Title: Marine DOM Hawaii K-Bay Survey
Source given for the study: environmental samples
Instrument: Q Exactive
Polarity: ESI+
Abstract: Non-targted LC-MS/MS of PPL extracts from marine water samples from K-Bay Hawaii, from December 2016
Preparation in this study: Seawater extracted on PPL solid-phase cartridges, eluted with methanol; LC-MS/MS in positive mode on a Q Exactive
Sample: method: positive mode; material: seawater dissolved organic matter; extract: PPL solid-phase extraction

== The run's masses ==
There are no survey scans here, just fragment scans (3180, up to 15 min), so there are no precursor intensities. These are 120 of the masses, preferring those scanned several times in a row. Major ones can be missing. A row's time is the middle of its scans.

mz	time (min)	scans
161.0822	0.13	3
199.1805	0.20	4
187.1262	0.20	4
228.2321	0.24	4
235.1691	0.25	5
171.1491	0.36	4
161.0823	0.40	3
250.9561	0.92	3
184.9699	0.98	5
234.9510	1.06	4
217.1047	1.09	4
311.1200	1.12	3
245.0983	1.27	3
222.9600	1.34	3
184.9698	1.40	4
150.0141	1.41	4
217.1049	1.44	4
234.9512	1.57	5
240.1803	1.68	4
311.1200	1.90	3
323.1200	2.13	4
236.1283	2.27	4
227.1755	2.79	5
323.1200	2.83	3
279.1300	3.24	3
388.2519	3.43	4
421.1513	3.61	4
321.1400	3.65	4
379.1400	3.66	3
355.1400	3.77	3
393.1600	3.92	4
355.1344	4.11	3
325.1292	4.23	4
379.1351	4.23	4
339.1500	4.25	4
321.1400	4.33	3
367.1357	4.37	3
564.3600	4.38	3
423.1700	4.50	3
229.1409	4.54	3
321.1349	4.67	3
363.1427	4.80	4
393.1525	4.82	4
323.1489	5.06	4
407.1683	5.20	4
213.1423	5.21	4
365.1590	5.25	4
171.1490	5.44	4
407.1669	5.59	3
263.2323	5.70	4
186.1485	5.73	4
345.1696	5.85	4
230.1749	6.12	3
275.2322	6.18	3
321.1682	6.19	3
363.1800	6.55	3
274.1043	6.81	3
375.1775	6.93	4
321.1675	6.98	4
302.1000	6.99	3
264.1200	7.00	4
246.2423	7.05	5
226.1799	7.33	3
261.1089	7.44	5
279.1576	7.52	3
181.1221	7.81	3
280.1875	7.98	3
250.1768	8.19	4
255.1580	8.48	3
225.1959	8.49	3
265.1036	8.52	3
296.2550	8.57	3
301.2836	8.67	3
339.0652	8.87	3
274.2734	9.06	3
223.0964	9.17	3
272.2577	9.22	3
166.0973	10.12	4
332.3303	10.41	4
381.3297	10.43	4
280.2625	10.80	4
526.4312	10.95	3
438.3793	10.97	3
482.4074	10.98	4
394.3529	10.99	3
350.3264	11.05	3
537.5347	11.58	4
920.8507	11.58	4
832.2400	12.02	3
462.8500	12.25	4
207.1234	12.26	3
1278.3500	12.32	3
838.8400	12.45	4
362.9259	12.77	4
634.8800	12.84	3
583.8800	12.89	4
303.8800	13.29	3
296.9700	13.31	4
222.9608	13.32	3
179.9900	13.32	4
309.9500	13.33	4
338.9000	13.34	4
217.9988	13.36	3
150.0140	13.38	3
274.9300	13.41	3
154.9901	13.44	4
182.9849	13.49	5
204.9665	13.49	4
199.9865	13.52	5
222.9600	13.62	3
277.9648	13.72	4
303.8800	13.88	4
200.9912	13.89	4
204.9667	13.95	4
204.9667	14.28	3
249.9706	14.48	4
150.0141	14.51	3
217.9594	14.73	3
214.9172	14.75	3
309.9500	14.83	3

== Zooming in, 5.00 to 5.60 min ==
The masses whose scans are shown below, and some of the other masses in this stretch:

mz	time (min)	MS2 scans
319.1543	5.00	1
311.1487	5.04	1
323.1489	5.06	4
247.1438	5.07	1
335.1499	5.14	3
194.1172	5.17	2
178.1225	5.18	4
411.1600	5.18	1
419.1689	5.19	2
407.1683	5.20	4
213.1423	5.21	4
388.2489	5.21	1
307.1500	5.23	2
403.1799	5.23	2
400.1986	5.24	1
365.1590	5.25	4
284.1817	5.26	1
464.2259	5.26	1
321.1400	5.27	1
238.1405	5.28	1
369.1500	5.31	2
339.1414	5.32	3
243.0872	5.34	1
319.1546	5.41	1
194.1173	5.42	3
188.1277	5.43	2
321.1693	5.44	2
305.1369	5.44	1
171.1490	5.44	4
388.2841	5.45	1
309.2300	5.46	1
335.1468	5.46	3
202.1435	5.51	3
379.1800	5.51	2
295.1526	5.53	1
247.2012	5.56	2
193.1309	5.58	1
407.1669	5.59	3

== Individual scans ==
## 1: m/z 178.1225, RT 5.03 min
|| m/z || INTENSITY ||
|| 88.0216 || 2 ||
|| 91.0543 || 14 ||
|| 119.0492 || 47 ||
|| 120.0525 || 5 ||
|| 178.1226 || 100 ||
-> The ion is C11H16NO+.
Peak assignments: 91.0543 C7H7+ (loss of C4H9NO); 119.0492 C8H7O+ (loss of C3H9N); 178.1226 C11H16NO+ precursor

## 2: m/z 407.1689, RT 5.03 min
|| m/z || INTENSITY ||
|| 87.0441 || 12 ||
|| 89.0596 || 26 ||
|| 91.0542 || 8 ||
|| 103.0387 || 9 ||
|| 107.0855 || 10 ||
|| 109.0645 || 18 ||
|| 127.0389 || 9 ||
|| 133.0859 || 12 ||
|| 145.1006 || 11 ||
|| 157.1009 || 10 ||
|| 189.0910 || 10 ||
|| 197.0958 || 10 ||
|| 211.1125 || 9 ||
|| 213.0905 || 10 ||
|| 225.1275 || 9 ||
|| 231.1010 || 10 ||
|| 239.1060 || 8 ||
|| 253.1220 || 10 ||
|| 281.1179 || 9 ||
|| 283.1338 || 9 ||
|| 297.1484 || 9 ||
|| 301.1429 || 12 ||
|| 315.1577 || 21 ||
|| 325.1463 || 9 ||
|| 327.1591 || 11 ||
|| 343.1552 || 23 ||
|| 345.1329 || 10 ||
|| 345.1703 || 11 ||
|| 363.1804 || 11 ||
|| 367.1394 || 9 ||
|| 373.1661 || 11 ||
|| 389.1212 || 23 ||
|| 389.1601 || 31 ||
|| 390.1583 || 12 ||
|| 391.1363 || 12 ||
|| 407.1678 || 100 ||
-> Tentative composition C21H27O8+.
Peak assignments: 87.0441 C4H7O2+; 89.0596 C4H9O2+; 91.0542 C7H7+; 103.0387 C4H7O3+; 107.0855 C8H11+; 109.0645 C7H9O+; 127.0389 C6H7O3+; 133.0859 C6H13O3+; 145.1006 C11H13+; 157.1009 C12H13+; 189.0910 C12H13O2+; 197.0958 C14H13O+; 211.1125 C15H15O+ (loss of C6H12O7); 213.0905 C14H13O2+ (loss of C7H14O6); 225.1275 C16H17O+ (loss of C5H10O7); 231.1010 C14H15O3+ (loss of C7H12O5); 239.1060 C16H15O2+ (loss of C5H12O6); 253.1220 C17H17O2+ (loss of C4H10O6); 281.1179 C18H17O3+; 283.1338 C18H19O3+ (loss of C3H8O5); 297.1484 C19H21O3+ (loss of C2H6O5); 301.1429 C18H21O4+ (loss of C3H6O4); 315.1577 C19H23O4+ (loss of C2H4O4); 327.1591 C20H23O4+ (loss of CH4O4); 343.1552 C20H23O5+ (loss of CH2O2 + H2O); 345.1329 C19H21O6+ (loss of C2H6O2); 345.1703 C20H25O5+ (loss of CH2O3); 363.1804 C20H27O6+ (loss of CO2); 367.1394 C18H23O8+ (loss of C3H4); 389.1601 C21H25O7+ (loss of H2O); 407.1678 C21H27O8+ precursor

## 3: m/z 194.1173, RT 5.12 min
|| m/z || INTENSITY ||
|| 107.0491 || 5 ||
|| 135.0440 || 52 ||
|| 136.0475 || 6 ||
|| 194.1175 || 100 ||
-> The ion is C11H16NO2+.
Peak assignments: 107.0491 C7H7O+ (loss of C4H9NO); 135.0440 C8H7O2+ (loss of C3H9N); 194.1175 C11H16NO2+ precursor

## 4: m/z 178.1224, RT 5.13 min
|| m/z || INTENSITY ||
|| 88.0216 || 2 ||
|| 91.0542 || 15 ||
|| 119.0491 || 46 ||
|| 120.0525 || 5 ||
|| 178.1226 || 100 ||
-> The ion is C11H16NO+.
Peak assignments: 91.0542 C7H7+ (loss of C4H9NO); 119.0491 C8H7O+ (loss of C3H9N); 178.1226 C11H16NO+ precursor

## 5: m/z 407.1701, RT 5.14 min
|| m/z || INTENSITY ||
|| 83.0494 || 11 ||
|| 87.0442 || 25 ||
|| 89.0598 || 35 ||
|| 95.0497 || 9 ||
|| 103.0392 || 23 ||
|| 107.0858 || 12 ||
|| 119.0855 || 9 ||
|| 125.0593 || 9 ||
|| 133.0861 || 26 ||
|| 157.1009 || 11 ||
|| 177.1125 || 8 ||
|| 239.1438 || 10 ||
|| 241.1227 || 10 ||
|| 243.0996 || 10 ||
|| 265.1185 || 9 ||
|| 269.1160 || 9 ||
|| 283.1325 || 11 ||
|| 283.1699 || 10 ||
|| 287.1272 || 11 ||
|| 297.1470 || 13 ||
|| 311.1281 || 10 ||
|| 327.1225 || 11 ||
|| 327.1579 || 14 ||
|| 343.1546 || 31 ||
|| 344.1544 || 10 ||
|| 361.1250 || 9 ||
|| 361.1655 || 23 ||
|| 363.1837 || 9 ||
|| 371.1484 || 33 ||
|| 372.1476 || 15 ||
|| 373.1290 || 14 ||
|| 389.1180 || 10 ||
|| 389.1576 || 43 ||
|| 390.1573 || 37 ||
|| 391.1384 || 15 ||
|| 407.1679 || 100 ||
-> Likely formula C21H26O8 ([M+H]+, ion C21H27O8+).
Peak assignments: 83.0494 C5H7O+; 87.0442 C4H7O2+; 89.0598 C4H9O2+; 95.0497 C6H7O+; 103.0392 C4H7O3+; 107.0858 C8H11+; 119.0855 C9H11+; 125.0593 C7H9O2+; 133.0861 C6H13O3+; 157.1009 C12H13+; 177.1125 C8H17O4+; 239.1438 C17H19O+ (loss of C4H8O7); 241.1227 C16H17O2+ (loss of C5H10O6); 269.1160 C17H17O3+ (loss of C4H10O5); 283.1325 C18H19O3+ (loss of C3H8O5); 283.1699 C19H23O2+ (loss of C2H4O6); 287.1272 C17H19O4+ (loss of C4H8O4); 297.1470 C19H21O3+ (loss of C2H6O5); 311.1281 C19H19O4+; 327.1225 C19H19O5+; 327.1579 C20H23O4+ (loss of CH4O4); 343.1546 C20H23O5+ (loss of CH2O2 + H2O); 361.1655 C20H25O6+ (loss of CH2O2); 371.1484 C21H23O6+ (loss of 2 H2O); 373.1290 C20H21O7+; 389.1576 C21H25O7+ (loss of H2O); 391.1384 C20H23O8+ (loss of CH4); 407.1679 C21H27O8+ precursor

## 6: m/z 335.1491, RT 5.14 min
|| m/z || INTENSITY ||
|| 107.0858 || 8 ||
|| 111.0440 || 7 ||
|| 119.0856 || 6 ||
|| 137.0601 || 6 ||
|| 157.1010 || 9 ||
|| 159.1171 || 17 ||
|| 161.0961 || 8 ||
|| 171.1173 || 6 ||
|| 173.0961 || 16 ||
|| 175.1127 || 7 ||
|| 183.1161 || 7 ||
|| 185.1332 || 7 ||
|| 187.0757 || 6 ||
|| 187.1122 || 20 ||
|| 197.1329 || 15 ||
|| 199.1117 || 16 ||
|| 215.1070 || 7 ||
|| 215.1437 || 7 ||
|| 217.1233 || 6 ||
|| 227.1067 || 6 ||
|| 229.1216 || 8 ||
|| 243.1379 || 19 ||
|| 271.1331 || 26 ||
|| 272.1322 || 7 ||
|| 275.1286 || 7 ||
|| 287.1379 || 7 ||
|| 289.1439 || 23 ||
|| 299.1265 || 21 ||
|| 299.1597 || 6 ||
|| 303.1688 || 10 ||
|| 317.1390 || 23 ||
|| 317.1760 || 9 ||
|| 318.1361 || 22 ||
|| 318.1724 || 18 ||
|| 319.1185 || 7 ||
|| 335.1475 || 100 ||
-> The ion is C18H23O6+.
Peak assignments: 107.0858 C8H11+; 111.0440 C6H7O2+; 119.0856 C9H11+; 137.0601 C8H9O2+ (loss of C10H14O4); 157.1010 C12H13+ (loss of C6H10O6); 159.1171 C12H15+ (loss of C6H8O6); 161.0961 C11H13O+ (loss of C7H10O5); 171.1173 C13H15+ (loss of C5H8O6); 173.0961 C12H13O+ (loss of C6H10O5); 175.1127 C12H15O+ (loss of C6H8O5); 183.1161 C14H15+ (loss of C4H8O6); 185.1332 C14H17+ (loss of C4H6O6); 187.0757 C12H11O2+ (loss of C6H12O4); 187.1122 C13H15O+ (loss of C5H8O5); 197.1329 C15H17+ (loss of C3H6O6); 199.1117 C14H15O+ (loss of C4H8O5); 215.1070 C14H15O2+ (loss of C4H8O4); 215.1437 C15H19O+ (loss of C3H4O5); 217.1233 C14H17O2+ (loss of C4H6O4); 227.1067 C15H15O2+ (loss of C3H8O4); 229.1216 C15H17O2+ (loss of C3H6O4); 243.1379 C16H19O2+ (loss of C2H4O4); 271.1331 C17H19O3+ (loss of CH2O2 + H2O); 275.1286 C16H19O4+ (loss of C2H4O2); 289.1439 C17H21O4+ (loss of CH2O2); 299.1265 C18H19O4+ (loss of 2 H2O); 317.1390 C18H21O5+ (loss of H2O); 319.1185 C17H19O6+ (loss of CH4); 335.1475 C18H23O6+ precursor

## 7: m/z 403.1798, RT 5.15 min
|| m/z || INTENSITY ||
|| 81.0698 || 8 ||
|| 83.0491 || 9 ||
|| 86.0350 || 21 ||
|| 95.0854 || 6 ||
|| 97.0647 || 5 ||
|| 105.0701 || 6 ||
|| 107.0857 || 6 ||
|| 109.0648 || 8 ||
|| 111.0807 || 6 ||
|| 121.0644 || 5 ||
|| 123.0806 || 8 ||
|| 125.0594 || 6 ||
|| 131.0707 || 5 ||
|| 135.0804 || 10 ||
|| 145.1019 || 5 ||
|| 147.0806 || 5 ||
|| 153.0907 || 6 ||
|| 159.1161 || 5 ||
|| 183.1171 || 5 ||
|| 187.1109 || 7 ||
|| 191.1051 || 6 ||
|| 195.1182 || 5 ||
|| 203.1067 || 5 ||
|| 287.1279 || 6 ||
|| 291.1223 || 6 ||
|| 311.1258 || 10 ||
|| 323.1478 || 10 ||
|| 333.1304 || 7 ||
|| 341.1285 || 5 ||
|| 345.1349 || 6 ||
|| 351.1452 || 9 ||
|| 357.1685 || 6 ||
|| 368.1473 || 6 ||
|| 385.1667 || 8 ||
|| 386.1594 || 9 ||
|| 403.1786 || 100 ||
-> Fragments with one fitting formula: 159.1161 C12H15+, 145.1019 C11H13+, 131.0707 C6H11O3+, 123.0806 C8H11O+, 111.0807 C7H11O+, 109.0648 C7H9O+, 107.0857 C8H11+, 105.0701 C8H9+, 95.0854 C7H11+, 83.0491 C5H7O+, 81.0698 C6H9+. Formula: undetermined. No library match.

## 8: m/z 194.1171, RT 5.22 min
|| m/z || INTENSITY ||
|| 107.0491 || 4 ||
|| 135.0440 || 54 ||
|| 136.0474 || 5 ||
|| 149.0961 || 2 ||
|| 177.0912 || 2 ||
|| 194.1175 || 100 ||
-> The ion is C11H16NO2+.
Peak assignments: 107.0491 C7H7O+ (loss of C4H9NO); 135.0440 C8H7O2+ (loss of C3H9N); 194.1175 C11H16NO2+ precursor

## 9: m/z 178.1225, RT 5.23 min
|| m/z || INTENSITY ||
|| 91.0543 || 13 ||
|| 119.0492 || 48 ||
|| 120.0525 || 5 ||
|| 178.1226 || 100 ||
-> The ion is C11H16NO+.
Peak assignments: 91.0543 C7H7+ (loss of C4H9NO); 119.0492 C8H7O+ (loss of C3H9N); 178.1226 C11H16NO+ precursor

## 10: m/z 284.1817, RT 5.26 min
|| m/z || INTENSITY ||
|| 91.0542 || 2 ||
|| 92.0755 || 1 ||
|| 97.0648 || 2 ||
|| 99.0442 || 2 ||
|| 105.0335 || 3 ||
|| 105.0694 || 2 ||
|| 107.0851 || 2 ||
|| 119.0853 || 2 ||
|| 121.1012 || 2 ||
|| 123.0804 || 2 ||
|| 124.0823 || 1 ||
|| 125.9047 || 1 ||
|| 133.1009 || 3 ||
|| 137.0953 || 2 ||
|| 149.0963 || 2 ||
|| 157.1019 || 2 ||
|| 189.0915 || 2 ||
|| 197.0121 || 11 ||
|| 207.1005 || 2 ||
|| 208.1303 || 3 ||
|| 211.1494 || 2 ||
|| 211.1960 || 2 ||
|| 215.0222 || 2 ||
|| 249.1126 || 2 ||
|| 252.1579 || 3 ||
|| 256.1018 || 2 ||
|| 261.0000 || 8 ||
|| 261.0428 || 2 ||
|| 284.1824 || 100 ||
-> Formula: undetermined. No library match.

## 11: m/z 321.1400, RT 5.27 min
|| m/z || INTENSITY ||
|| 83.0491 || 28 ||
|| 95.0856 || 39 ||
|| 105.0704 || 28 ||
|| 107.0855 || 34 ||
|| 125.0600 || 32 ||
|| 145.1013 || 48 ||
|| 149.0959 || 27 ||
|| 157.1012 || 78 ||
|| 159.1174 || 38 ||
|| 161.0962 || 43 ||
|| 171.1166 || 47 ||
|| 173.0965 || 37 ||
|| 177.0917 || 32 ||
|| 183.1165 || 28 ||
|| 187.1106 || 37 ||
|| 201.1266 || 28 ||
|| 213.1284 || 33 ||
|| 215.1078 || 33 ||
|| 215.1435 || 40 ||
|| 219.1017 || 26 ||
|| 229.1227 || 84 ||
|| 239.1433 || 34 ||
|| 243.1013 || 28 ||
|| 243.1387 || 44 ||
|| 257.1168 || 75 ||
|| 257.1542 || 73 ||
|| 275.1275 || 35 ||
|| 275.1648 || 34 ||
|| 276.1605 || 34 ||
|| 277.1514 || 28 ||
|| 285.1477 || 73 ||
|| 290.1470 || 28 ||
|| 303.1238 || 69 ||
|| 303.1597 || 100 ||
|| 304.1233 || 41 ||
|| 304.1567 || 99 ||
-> Precursor loses CO2 to 277.1514. Fragments with one fitting formula: 157.1012 C12H13+, 107.0855 C8H11+, 105.0704 C8H9+, 95.0856 C7H11+, 83.0491 C5H7O+. Formula: undetermined. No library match.

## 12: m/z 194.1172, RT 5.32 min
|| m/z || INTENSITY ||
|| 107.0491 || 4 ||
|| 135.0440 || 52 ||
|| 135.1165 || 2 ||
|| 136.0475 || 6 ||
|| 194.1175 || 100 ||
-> The ion is C11H16NO2+.
Peak assignments: 107.0491 C7H7O+ (loss of C4H9NO); 135.0440 C8H7O2+ (loss of C3H9N); 194.1175 C11H16NO2+ precursor

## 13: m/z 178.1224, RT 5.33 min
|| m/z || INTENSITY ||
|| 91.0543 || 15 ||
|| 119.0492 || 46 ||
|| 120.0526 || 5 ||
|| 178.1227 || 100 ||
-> The ion is C11H16NO+.
Peak assignments: 91.0543 C7H7+ (loss of C4H9NO); 119.0492 C8H7O+ (loss of C3H9N); 178.1227 C11H16NO+ precursor

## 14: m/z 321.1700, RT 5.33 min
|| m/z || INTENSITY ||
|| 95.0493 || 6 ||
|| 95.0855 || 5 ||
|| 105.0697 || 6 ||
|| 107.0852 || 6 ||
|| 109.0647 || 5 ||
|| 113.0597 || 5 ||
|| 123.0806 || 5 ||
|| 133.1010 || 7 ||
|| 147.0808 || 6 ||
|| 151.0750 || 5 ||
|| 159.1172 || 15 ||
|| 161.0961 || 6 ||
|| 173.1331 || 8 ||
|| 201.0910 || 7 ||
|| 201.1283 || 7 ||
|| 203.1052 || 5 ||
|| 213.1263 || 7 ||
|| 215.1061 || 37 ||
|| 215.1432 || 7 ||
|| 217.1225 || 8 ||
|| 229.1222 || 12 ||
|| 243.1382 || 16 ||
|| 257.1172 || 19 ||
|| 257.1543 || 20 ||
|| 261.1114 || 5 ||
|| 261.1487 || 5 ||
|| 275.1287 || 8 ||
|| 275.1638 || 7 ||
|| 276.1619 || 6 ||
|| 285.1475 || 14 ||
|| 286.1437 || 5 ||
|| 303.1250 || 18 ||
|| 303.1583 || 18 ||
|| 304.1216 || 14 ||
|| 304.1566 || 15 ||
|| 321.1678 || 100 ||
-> The ion is C18H25O5+.
Peak assignments: 95.0493 C6H7O+; 95.0855 C7H11+; 105.0697 C8H9+; 107.0852 C8H11+; 109.0647 C7H9O+; 113.0597 C6H9O2+; 123.0806 C8H11O+ (loss of C10H14O4); 133.1010 C10H13+ (loss of C8H12O5); 147.0808 C10H11O+ (loss of C8H14O4); 151.0750 C9H11O2+ (loss of C9H14O3); 159.1172 C12H15+ (loss of C6H10O5); 161.0961 C11H13O+ (loss of C7H12O4); 173.1331 C13H17+ (loss of C5H8O5); 201.0910 C13H13O2+ (loss of C5H12O3); 201.1283 C14H17O+ (loss of C4H8O4); 213.1263 C15H17O+ (loss of C3H8O4); 215.1061 C14H15O2+ (loss of C4H10O3); 215.1432 C15H19O+ (loss of C3H6O4); 217.1225 C14H17O2+ (loss of C4H8O3); 229.1222 C15H17O2+ (loss of C3H8O3); 243.1382 C16H19O2+ (loss of C2H6O3); 257.1172 C16H17O3+; 257.1543 C17H21O2+ (loss of CH2O2 + H2O); 261.1114 C15H17O4+ (loss of C3H8O); 261.1487 C16H21O3+ (loss of C2H4O2); 275.1287 C16H19O4+ (loss of C2H6O); 275.1638 C17H23O3+ (loss of CH2O2); 285.1475 C18H21O3+ (loss of 2 H2O); 303.1583 C18H23O4+ (loss of H2O); 321.1678 C18H25O5+ precursor

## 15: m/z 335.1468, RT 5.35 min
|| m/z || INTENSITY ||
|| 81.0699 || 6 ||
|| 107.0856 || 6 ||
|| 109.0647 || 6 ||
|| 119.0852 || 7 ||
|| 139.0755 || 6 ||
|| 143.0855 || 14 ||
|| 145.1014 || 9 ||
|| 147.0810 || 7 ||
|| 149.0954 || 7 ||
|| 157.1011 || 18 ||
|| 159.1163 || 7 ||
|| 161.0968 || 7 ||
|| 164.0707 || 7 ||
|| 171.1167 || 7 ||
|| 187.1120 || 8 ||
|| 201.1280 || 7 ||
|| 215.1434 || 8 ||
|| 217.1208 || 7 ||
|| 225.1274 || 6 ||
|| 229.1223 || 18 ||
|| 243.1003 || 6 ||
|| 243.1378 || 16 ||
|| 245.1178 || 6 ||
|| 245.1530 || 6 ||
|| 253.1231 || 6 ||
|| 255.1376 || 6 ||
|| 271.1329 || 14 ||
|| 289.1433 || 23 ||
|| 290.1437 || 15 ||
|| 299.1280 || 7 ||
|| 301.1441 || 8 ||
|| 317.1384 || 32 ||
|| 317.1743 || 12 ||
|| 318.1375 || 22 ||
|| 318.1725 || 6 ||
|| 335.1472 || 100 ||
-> The ion is C18H23O6+. May be an in-source fragment.
Peak assignments: 81.0699 C6H9+; 107.0856 C8H11+; 109.0647 C7H9O+; 119.0852 C9H11+; 139.0755 C8H11O2+ (loss of C10H12O4); 143.0855 C11H11+ (loss of C7H12O6); 145.1014 C11H13+ (loss of C7H10O6); 147.0810 C10H11O+ (loss of C8H12O5); 149.0954 C10H13O+ (loss of C8H10O5); 157.1011 C12H13+ (loss of C6H10O6); 159.1163 C12H15+ (loss of C6H8O6); 161.0968 C11H13O+ (loss of C7H10O5); 171.1167 C13H15+ (loss of C5H8O6); 187.1120 C13H15O+ (loss of C5H8O5); 201.1280 C14H17O+ (loss of C4H6O5); 215.1434 C15H19O+ (loss of C3H4O5); 225.1274 C16H17O+ (loss of C2H6O5); 229.1223 C15H17O2+ (loss of C3H6O4); 243.1378 C16H19O2+ (loss of C2H4O4); 245.1178 C15H17O3+ (loss of C3H6O3); 245.1530 C16H21O2+ (loss of C2H2O4); 253.1231 C17H17O2+; 255.1376 C17H19O2+ (loss of CH4O4); 271.1329 C17H19O3+ (loss of CH2O2 + H2O); 289.1433 C17H21O4+ (loss of CH2O2); 299.1280 C18H19O4+ (loss of 2 H2O); 317.1384 C18H21O5+ (loss of H2O); 335.1472 C18H23O6+ precursor

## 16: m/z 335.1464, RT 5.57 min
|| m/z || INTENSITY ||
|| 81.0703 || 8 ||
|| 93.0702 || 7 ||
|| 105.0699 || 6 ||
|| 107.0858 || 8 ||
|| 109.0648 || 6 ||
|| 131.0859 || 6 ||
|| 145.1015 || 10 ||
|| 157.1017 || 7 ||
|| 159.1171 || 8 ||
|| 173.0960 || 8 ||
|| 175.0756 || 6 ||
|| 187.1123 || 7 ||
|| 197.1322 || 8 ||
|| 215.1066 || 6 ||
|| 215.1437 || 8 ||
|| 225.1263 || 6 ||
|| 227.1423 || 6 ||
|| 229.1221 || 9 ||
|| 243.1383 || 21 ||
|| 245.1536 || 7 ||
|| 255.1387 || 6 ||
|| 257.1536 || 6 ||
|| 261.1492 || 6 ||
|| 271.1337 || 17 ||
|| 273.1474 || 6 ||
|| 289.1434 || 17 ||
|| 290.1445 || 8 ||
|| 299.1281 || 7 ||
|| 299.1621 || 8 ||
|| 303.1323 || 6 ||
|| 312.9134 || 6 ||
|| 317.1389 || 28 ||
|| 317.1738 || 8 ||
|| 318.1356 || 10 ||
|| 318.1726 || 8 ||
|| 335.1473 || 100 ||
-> Likely formula C18H22O6 ([M+H]+, ion C18H23O6+).
Peak assignments: 81.0703 C6H9+; 93.0702 C7H9+; 105.0699 C8H9+; 107.0858 C8H11+; 109.0648 C7H9O+; 131.0859 C10H11+; 145.1015 C11H13+ (loss of C7H10O6); 157.1017 C12H13+ (loss of C6H10O6); 159.1171 C12H15+ (loss of C6H8O6); 173.0960 C12H13O+ (loss of C6H10O5); 175.0756 C11H11O2+ (loss of C7H12O4); 187.1123 C13H15O+ (loss of C5H8O5); 197.1322 C15H17+ (loss of C3H6O6); 215.1066 C14H15O2+ (loss of C4H8O4); 215.1437 C15H19O+ (loss of C3H4O5); 225.1263 C16H17O+ (loss of C2H6O5); 227.1423 C16H19O+ (loss of C2H4O5); 229.1221 C15H17O2+ (loss of C3H6O4); 243.1383 C16H19O2+ (loss of C2H4O4); 245.1536 C16H21O2+ (loss of C2H2O4); 255.1387 C17H19O2+ (loss of CH4O4); 257.1536 C17H21O2+ (loss of CH2O4); 261.1492 C16H21O3+ (loss of C2H2O3); 271.1337 C17H19O3+ (loss of CH2O2 + H2O); 273.1474 C17H21O3+ (loss of CH2O3); 289.1434 C17H21O4+ (loss of CH2O2); 299.1281 C18H19O4+ (loss of 2 H2O); 317.1389 C18H21O5+ (loss of H2O); 335.1473 C18H23O6+ precursor

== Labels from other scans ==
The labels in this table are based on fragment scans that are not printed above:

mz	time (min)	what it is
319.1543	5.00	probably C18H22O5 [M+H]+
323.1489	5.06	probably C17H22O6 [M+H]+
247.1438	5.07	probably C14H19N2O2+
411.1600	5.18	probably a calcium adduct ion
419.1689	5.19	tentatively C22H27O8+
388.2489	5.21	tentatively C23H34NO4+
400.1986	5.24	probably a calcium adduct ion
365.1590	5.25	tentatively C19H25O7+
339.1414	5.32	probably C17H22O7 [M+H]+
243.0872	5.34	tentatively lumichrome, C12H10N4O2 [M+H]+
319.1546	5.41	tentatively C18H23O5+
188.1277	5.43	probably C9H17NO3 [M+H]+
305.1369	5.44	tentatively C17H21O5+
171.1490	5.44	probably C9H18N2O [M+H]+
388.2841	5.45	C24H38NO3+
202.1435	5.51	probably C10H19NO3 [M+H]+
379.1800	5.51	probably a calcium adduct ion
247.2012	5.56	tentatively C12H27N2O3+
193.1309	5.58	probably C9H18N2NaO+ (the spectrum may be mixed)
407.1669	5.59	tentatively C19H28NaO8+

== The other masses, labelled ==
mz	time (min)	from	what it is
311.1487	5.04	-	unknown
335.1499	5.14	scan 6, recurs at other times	C18H23O6+ (perhaps background, or a peak's tail)
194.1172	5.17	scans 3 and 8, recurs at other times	C11H16NO2+ (perhaps background, or a peak's tail)
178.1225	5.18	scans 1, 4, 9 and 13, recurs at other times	C11H16NO+ (perhaps background, or a peak's tail)
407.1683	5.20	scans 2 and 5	probably C21H26O8 [M+H]+
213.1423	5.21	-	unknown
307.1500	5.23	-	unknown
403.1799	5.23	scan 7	unknown
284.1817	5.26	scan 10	unknown
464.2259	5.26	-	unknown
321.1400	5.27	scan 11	unknown
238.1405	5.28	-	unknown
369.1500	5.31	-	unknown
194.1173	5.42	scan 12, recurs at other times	C11H16NO2+ (perhaps background, or a peak's tail)
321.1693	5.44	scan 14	C18H25O5+
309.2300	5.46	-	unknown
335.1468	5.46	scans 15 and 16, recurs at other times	probably C18H22O6 [M+H]+ (perhaps background, or a peak's tail)
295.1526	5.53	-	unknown